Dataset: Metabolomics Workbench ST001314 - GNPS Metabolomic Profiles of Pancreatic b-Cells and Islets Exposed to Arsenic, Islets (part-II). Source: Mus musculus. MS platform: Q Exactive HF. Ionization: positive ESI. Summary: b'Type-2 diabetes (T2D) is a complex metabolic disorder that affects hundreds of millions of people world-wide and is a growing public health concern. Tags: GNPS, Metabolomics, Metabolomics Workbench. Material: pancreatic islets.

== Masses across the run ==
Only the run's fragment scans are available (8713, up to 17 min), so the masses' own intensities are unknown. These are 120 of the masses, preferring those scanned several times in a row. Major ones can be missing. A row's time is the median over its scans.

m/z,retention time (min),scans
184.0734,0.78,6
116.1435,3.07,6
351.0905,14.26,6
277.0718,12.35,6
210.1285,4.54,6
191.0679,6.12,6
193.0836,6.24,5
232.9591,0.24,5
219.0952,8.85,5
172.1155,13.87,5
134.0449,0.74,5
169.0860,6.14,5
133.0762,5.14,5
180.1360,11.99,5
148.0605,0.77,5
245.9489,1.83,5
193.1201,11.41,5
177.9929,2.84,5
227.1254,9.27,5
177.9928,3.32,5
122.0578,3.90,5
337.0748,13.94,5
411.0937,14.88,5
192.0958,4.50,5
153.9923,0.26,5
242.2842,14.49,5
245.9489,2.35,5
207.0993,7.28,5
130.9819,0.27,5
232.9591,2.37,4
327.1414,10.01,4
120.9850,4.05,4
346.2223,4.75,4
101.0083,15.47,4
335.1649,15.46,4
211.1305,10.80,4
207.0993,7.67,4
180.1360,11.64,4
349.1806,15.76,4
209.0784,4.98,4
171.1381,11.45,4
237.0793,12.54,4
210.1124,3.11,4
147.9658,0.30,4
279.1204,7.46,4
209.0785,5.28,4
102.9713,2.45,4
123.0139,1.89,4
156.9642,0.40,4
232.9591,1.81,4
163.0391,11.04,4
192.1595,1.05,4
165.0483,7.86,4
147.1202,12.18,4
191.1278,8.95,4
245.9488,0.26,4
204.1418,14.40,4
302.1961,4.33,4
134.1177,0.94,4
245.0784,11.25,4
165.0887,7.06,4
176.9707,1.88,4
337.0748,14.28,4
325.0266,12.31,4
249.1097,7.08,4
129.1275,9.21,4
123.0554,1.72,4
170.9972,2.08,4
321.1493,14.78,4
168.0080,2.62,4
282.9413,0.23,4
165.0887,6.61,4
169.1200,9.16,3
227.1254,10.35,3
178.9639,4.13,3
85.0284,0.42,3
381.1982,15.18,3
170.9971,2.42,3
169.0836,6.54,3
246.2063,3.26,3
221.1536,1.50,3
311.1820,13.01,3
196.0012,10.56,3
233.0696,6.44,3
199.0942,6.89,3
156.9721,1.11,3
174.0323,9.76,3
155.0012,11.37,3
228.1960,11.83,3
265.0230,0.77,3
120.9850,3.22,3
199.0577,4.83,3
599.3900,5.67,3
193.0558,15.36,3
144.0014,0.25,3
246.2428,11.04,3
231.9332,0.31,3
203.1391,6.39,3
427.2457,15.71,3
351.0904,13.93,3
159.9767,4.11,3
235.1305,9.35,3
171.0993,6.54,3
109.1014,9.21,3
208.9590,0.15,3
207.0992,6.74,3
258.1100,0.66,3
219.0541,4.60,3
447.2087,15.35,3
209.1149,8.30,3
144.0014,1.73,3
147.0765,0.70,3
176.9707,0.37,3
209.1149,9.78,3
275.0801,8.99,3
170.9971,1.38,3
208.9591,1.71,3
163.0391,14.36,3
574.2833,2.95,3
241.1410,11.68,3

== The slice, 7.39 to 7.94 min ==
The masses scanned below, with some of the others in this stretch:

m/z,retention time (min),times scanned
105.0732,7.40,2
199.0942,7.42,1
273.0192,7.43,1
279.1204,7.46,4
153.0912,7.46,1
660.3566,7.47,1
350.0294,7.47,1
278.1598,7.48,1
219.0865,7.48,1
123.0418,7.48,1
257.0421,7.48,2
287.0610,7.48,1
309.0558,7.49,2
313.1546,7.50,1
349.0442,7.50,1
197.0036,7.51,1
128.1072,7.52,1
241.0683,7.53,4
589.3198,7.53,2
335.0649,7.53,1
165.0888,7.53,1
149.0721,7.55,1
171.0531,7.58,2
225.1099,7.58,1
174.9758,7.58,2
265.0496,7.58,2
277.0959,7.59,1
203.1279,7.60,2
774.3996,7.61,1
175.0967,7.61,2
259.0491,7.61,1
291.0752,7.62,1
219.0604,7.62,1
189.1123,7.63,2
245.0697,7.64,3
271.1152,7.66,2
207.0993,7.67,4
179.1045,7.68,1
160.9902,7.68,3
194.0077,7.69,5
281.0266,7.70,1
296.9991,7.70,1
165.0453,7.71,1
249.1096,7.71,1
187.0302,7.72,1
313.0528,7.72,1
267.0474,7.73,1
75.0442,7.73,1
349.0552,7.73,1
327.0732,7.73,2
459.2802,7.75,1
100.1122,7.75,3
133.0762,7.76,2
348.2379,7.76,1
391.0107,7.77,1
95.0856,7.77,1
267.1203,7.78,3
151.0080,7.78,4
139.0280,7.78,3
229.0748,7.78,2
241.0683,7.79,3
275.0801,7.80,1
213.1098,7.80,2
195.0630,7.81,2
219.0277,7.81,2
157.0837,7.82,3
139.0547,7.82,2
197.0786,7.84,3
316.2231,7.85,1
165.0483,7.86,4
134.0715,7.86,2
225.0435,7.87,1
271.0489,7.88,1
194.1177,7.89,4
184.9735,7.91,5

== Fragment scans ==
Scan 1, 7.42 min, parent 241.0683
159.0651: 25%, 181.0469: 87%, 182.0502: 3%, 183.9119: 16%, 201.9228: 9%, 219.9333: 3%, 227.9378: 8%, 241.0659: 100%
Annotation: Precursor loses C2H4O2 to 181.0469. Formula candidates: C9H14NaO6+, score 0.11.

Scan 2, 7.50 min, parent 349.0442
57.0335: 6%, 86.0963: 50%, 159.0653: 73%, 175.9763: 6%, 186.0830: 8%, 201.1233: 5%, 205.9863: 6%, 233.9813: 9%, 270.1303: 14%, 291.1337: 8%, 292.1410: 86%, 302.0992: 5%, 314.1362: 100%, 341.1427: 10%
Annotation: Not annotated.

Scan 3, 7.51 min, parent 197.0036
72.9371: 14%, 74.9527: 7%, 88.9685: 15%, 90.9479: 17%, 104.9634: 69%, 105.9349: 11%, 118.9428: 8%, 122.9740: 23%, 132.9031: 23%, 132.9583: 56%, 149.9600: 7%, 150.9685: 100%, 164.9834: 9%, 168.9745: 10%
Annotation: Likely inorganic or metal-containing ion. Confidence 0.80.

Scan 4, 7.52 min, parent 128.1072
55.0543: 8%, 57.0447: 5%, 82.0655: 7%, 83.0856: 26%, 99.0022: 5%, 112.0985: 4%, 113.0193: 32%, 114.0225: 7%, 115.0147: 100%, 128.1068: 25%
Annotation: Ion formula probably C7H14NO+. Much of the strong signal is not assigned to this ion.

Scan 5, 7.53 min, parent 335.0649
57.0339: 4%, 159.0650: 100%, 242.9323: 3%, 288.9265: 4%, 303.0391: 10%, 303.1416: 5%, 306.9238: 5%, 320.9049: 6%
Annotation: Precursor loses CH4O to 303.0391. Formula candidates: C9H21O9P2+, score 0.23.

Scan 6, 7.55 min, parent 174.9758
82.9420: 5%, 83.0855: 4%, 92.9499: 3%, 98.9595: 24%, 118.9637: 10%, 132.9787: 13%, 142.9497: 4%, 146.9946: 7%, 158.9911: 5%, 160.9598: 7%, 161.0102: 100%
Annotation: Likely inorganic or metal-containing ion. Confidence 0.80.

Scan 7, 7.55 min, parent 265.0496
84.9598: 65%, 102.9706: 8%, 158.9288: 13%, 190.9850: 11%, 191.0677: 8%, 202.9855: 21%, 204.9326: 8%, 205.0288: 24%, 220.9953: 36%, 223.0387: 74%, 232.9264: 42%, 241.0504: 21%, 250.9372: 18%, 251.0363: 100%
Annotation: Precursor loses C2H2O to 223.0387, C2H4O2 to 205.0288.

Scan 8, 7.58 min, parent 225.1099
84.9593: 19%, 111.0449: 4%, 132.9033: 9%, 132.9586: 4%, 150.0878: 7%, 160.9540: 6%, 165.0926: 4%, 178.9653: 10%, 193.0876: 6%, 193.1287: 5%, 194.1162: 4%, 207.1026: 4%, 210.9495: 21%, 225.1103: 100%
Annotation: Ion formula C10H18NaO4+; adduct and structure open. A better scan would help confirm this.

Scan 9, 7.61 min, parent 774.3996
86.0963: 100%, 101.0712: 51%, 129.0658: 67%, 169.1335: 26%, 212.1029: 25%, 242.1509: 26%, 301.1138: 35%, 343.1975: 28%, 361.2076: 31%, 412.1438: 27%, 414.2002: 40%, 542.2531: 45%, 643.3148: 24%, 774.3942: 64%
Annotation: Unknown.

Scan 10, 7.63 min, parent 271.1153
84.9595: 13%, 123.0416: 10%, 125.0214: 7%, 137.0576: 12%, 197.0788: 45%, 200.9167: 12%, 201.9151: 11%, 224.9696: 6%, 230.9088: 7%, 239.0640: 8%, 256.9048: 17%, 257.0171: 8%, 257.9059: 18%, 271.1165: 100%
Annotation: Ion formula C11H20NaO6+; adduct and structure open. This ion alone may not settle the call.

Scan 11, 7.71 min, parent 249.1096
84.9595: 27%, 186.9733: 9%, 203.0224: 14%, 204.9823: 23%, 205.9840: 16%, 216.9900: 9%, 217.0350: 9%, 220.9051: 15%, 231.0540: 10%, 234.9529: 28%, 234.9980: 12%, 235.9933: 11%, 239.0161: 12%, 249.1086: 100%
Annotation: Ion formula probably C12H18NaO4+. This ion alone may not settle the call. Much of the strong signal is not assigned to this ion.

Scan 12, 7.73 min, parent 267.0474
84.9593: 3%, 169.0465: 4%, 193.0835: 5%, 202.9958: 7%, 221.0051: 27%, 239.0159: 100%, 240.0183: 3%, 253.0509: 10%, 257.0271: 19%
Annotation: Precursor loses C2H4 to 239.0159, C2H6O to 221.0051. Formula candidates: C10H12NaO7+, score 0.22; C16H11O2S+, score 0.17.

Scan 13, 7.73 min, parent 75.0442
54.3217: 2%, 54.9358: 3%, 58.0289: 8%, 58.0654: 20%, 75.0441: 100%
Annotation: Ion formula probably C3H7O2+.

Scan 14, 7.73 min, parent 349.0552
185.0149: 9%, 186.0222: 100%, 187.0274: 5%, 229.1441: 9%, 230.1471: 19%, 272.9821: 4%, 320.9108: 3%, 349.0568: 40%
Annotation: Ion formula probably C16H14N4NaS2+. This ion alone may not settle the call. Confidence 0.82.
Fragment ions: m/z 349.0568 C16H14N4NaS2+ (precursor); m/z 186.0222 C8H7N2NaS+•; m/z 185.0149 C8H6N2NaS+

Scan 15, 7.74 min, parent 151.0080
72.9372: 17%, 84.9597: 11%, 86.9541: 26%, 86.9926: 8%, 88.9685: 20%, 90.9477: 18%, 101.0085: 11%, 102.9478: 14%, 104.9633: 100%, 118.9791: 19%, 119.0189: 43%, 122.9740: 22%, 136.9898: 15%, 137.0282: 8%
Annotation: Likely inorganic or metal-containing ion. Confidence 0.80.

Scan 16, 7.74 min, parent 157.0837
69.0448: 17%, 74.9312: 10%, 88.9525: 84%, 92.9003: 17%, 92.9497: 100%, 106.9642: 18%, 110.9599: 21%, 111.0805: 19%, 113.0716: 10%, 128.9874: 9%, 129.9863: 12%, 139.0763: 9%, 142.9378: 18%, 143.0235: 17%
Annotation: No annotation.

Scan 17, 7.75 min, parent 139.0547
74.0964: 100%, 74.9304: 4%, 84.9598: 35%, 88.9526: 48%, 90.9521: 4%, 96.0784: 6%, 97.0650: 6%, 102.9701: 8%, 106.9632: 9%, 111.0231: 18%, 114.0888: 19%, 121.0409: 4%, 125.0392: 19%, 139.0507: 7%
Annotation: Precursor loses C2H4 to 111.0231.

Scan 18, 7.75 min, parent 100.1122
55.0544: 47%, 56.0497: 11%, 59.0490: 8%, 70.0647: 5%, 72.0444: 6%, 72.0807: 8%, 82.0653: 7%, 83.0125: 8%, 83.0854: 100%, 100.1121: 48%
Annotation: [M+H]+ of C6H13N; best candidate, uncertain: Cyclohexylamine, NC1CCCCC1. Confidence 0.62.
Fragment ions: m/z 100.1121 C6H14N+ (precursor); m/z 83.0854 C6H11+; m/z 72.0807 C4H10N+; m/z 70.0647 C4H8N+; m/z 56.0497 C3H6N+; m/z 55.0544 C4H7+
Chance of each structure for C6H13N [M+H]+: Cyclohexylamine, NC1CCCCC1, p=0.62; not listed, p=0.38

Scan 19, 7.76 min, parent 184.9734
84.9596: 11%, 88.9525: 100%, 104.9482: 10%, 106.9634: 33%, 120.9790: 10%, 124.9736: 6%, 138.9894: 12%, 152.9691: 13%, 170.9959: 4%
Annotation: Likely inorganic or metal-containing ion. Confidence 0.80.

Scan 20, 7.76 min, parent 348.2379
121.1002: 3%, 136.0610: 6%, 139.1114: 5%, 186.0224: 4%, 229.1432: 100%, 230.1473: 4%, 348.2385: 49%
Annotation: Formula candidates: C17H34NO6+, score 0.48.

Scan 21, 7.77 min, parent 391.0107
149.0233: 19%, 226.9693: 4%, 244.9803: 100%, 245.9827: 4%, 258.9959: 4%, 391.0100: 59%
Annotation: Formula candidates: C11H12N4O8PS+, score 0.11.

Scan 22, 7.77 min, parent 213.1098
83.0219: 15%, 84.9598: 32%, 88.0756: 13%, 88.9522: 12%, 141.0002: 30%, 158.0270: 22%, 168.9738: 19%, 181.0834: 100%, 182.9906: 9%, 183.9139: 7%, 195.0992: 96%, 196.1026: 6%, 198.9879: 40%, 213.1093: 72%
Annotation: Ion formula probably C9H18NaO4+. The call may need more than this one scan. Confidence 0.74.
Fragment ions: m/z 213.1093 C9H18NaO4+ (precursor); m/z 195.0992 C9H16NaO3+; m/z 181.0834 C8H14NaO3+

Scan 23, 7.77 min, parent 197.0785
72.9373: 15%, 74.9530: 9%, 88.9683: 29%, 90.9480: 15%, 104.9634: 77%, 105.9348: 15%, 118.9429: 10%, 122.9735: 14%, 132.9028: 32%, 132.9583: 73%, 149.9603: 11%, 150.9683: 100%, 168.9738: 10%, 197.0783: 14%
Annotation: Likely inorganic or metal-containing ion. Confidence 0.80.

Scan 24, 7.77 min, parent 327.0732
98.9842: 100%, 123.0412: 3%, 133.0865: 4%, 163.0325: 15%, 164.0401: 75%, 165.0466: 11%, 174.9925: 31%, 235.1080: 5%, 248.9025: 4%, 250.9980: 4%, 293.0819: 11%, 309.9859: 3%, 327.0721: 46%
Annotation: Ion formula probably C16H15N4S2+. A better scan would help confirm this.

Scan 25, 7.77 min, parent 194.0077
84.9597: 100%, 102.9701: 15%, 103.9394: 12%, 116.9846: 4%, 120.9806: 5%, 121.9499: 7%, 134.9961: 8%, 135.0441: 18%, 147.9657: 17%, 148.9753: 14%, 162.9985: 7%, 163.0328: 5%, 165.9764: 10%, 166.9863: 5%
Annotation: Likely inorganic or metal-containing ion. Confidence 0.80.

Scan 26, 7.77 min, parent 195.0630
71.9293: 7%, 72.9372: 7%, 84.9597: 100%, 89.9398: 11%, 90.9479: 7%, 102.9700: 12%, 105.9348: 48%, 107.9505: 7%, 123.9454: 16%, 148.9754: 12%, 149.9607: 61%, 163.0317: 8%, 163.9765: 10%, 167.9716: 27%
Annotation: Likely inorganic or metal-containing ion. Confidence 0.80.

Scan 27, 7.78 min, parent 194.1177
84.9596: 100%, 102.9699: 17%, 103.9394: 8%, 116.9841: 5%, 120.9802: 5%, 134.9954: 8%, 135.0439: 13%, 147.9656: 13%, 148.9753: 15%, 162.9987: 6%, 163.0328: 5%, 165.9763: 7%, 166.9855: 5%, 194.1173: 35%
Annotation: Ion formula probably C11H16NO2+. The call may need more than this one scan. Much of the strong signal is not assigned to this ion.

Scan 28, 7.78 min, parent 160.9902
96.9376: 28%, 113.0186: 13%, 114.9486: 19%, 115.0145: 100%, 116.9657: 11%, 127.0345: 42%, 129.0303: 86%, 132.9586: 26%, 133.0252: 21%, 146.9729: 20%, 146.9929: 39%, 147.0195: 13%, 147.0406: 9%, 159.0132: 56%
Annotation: Reads as magnesium adduct ion (MgC7H5OS+). Confidence 0.63.

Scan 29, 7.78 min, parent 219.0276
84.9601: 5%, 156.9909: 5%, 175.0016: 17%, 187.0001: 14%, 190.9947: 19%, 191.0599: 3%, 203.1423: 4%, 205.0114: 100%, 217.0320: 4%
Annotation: Formula candidates: C5H8N4O4P+, score 0.20.

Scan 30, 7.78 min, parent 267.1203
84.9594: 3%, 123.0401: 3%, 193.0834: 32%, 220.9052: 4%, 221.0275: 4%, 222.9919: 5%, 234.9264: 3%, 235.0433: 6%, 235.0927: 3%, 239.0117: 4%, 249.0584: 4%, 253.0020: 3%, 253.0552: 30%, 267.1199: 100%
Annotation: Ion formula probably C12H20NaO5+.

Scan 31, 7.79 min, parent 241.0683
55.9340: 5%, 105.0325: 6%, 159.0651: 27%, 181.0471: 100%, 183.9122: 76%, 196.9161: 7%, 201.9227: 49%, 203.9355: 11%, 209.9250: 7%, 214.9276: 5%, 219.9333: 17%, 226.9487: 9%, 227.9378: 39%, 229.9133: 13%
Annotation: Precursor loses C2H4O2 to 181.0471.

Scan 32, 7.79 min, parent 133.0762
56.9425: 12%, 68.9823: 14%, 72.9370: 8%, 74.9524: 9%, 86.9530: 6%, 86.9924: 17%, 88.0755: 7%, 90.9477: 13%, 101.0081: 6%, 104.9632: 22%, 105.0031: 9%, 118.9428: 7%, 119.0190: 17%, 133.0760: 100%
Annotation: Ion formula probably C8H9N2+. The call may need more than this one scan.

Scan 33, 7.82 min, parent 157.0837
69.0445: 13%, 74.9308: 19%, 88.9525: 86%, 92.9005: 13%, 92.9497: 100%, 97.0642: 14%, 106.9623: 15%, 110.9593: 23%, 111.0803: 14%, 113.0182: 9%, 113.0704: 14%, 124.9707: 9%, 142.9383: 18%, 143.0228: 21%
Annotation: Ion formula probably C6H14NaO3+. The call may need more than this one scan.

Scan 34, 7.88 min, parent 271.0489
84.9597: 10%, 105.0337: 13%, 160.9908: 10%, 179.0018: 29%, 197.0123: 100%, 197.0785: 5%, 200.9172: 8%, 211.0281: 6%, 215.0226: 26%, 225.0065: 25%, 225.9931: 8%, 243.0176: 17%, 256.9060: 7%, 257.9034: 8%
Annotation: Precursor loses C2H4 to 243.0176, C2H6O to 225.0065.

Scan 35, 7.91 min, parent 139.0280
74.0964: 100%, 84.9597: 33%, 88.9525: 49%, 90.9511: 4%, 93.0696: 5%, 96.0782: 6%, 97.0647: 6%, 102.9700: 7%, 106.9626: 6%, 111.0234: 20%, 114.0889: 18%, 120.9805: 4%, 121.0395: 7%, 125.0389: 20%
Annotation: No confident match or formula.

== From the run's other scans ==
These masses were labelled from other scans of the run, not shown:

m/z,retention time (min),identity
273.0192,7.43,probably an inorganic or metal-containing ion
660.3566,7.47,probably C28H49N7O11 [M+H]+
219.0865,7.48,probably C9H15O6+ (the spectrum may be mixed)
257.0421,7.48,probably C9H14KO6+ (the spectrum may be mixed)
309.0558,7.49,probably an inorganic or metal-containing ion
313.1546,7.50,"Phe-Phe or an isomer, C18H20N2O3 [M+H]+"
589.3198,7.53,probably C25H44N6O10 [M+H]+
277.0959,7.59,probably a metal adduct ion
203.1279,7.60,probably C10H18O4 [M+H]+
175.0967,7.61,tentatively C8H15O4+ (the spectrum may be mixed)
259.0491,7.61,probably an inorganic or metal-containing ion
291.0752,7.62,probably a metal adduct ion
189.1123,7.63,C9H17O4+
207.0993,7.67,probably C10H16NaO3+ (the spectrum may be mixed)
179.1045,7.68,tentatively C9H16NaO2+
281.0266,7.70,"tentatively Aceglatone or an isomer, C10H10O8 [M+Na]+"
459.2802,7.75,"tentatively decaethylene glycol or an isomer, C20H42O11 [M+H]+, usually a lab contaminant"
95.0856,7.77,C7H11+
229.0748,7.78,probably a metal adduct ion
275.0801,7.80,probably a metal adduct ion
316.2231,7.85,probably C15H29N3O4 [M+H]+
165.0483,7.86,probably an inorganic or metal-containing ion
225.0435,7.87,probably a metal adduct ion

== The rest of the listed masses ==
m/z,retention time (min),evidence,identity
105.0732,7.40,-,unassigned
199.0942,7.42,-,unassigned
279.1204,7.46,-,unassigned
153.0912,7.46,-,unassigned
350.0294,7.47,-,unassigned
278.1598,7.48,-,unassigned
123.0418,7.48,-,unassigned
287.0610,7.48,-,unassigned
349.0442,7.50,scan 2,unassigned
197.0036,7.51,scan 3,probably an inorganic or metal-containing ion
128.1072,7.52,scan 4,tentatively C7H14NO+ (the spectrum may be mixed)
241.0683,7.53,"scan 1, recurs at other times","unassigned (perhaps background, or a peak's tail)"
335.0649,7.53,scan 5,unassigned
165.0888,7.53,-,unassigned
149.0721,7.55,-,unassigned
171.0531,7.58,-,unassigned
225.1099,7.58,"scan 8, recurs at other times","probably C10H18NaO4+ (perhaps background, or a peak's tail)"
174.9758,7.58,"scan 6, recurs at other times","probably an inorganic or metal-containing ion (perhaps background, or a peak's tail)"
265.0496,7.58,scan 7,unassigned
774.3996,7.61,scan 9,unassigned
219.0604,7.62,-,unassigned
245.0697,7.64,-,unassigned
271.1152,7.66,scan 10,probably C11H20NaO6+
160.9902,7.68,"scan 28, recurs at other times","probably a magnesium adduct ion (perhaps background, or a peak's tail)"
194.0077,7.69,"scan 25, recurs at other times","probably an inorganic or metal-containing ion (perhaps background, or a peak's tail)"
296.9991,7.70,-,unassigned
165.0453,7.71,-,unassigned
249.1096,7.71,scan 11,tentatively C12H18NaO4+ (the spectrum may be mixed)
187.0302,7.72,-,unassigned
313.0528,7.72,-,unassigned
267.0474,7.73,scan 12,unassigned
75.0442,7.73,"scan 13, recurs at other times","tentatively C3H7O2+ (perhaps background, or a peak's tail)"
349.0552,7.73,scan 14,tentatively C16H14N4NaS2+
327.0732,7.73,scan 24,tentatively C16H15N4S2+
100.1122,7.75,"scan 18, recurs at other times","tentatively Cyclohexylamine, C6H13N [M+H]+, usually a lab contaminant (perhaps background, or a peak's tail)"
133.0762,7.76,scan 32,tentatively C8H9N2+
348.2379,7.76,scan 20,unassigned
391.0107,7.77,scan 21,unassigned
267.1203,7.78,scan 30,tentatively C12H20NaO5+
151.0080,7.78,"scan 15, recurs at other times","probably an inorganic or metal-containing ion (perhaps background, or a peak's tail)"
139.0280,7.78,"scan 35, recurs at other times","unassigned (perhaps background, or a peak's tail)"
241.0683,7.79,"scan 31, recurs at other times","unassigned (perhaps background, or a peak's tail)"
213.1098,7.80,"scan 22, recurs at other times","tentatively C9H18NaO4+ (perhaps background, or a peak's tail)"
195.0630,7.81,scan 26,probably an inorganic or metal-containing ion
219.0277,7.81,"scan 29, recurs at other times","unassigned (perhaps background, or a peak's tail)"
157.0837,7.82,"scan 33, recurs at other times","tentatively C6H14NaO3+ (perhaps background, or a peak's tail)"
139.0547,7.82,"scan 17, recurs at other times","unassigned (perhaps background, or a peak's tail)"
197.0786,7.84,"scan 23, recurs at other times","probably an inorganic or metal-containing ion (perhaps background, or a peak's tail)"
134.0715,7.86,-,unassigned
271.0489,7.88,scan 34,unassigned
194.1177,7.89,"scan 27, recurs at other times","tentatively C11H16NO2+ (the spectrum may be mixed) (perhaps background, or a peak's tail)"
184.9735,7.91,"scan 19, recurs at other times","probably an inorganic or metal-containing ion (perhaps background, or a peak's tail)"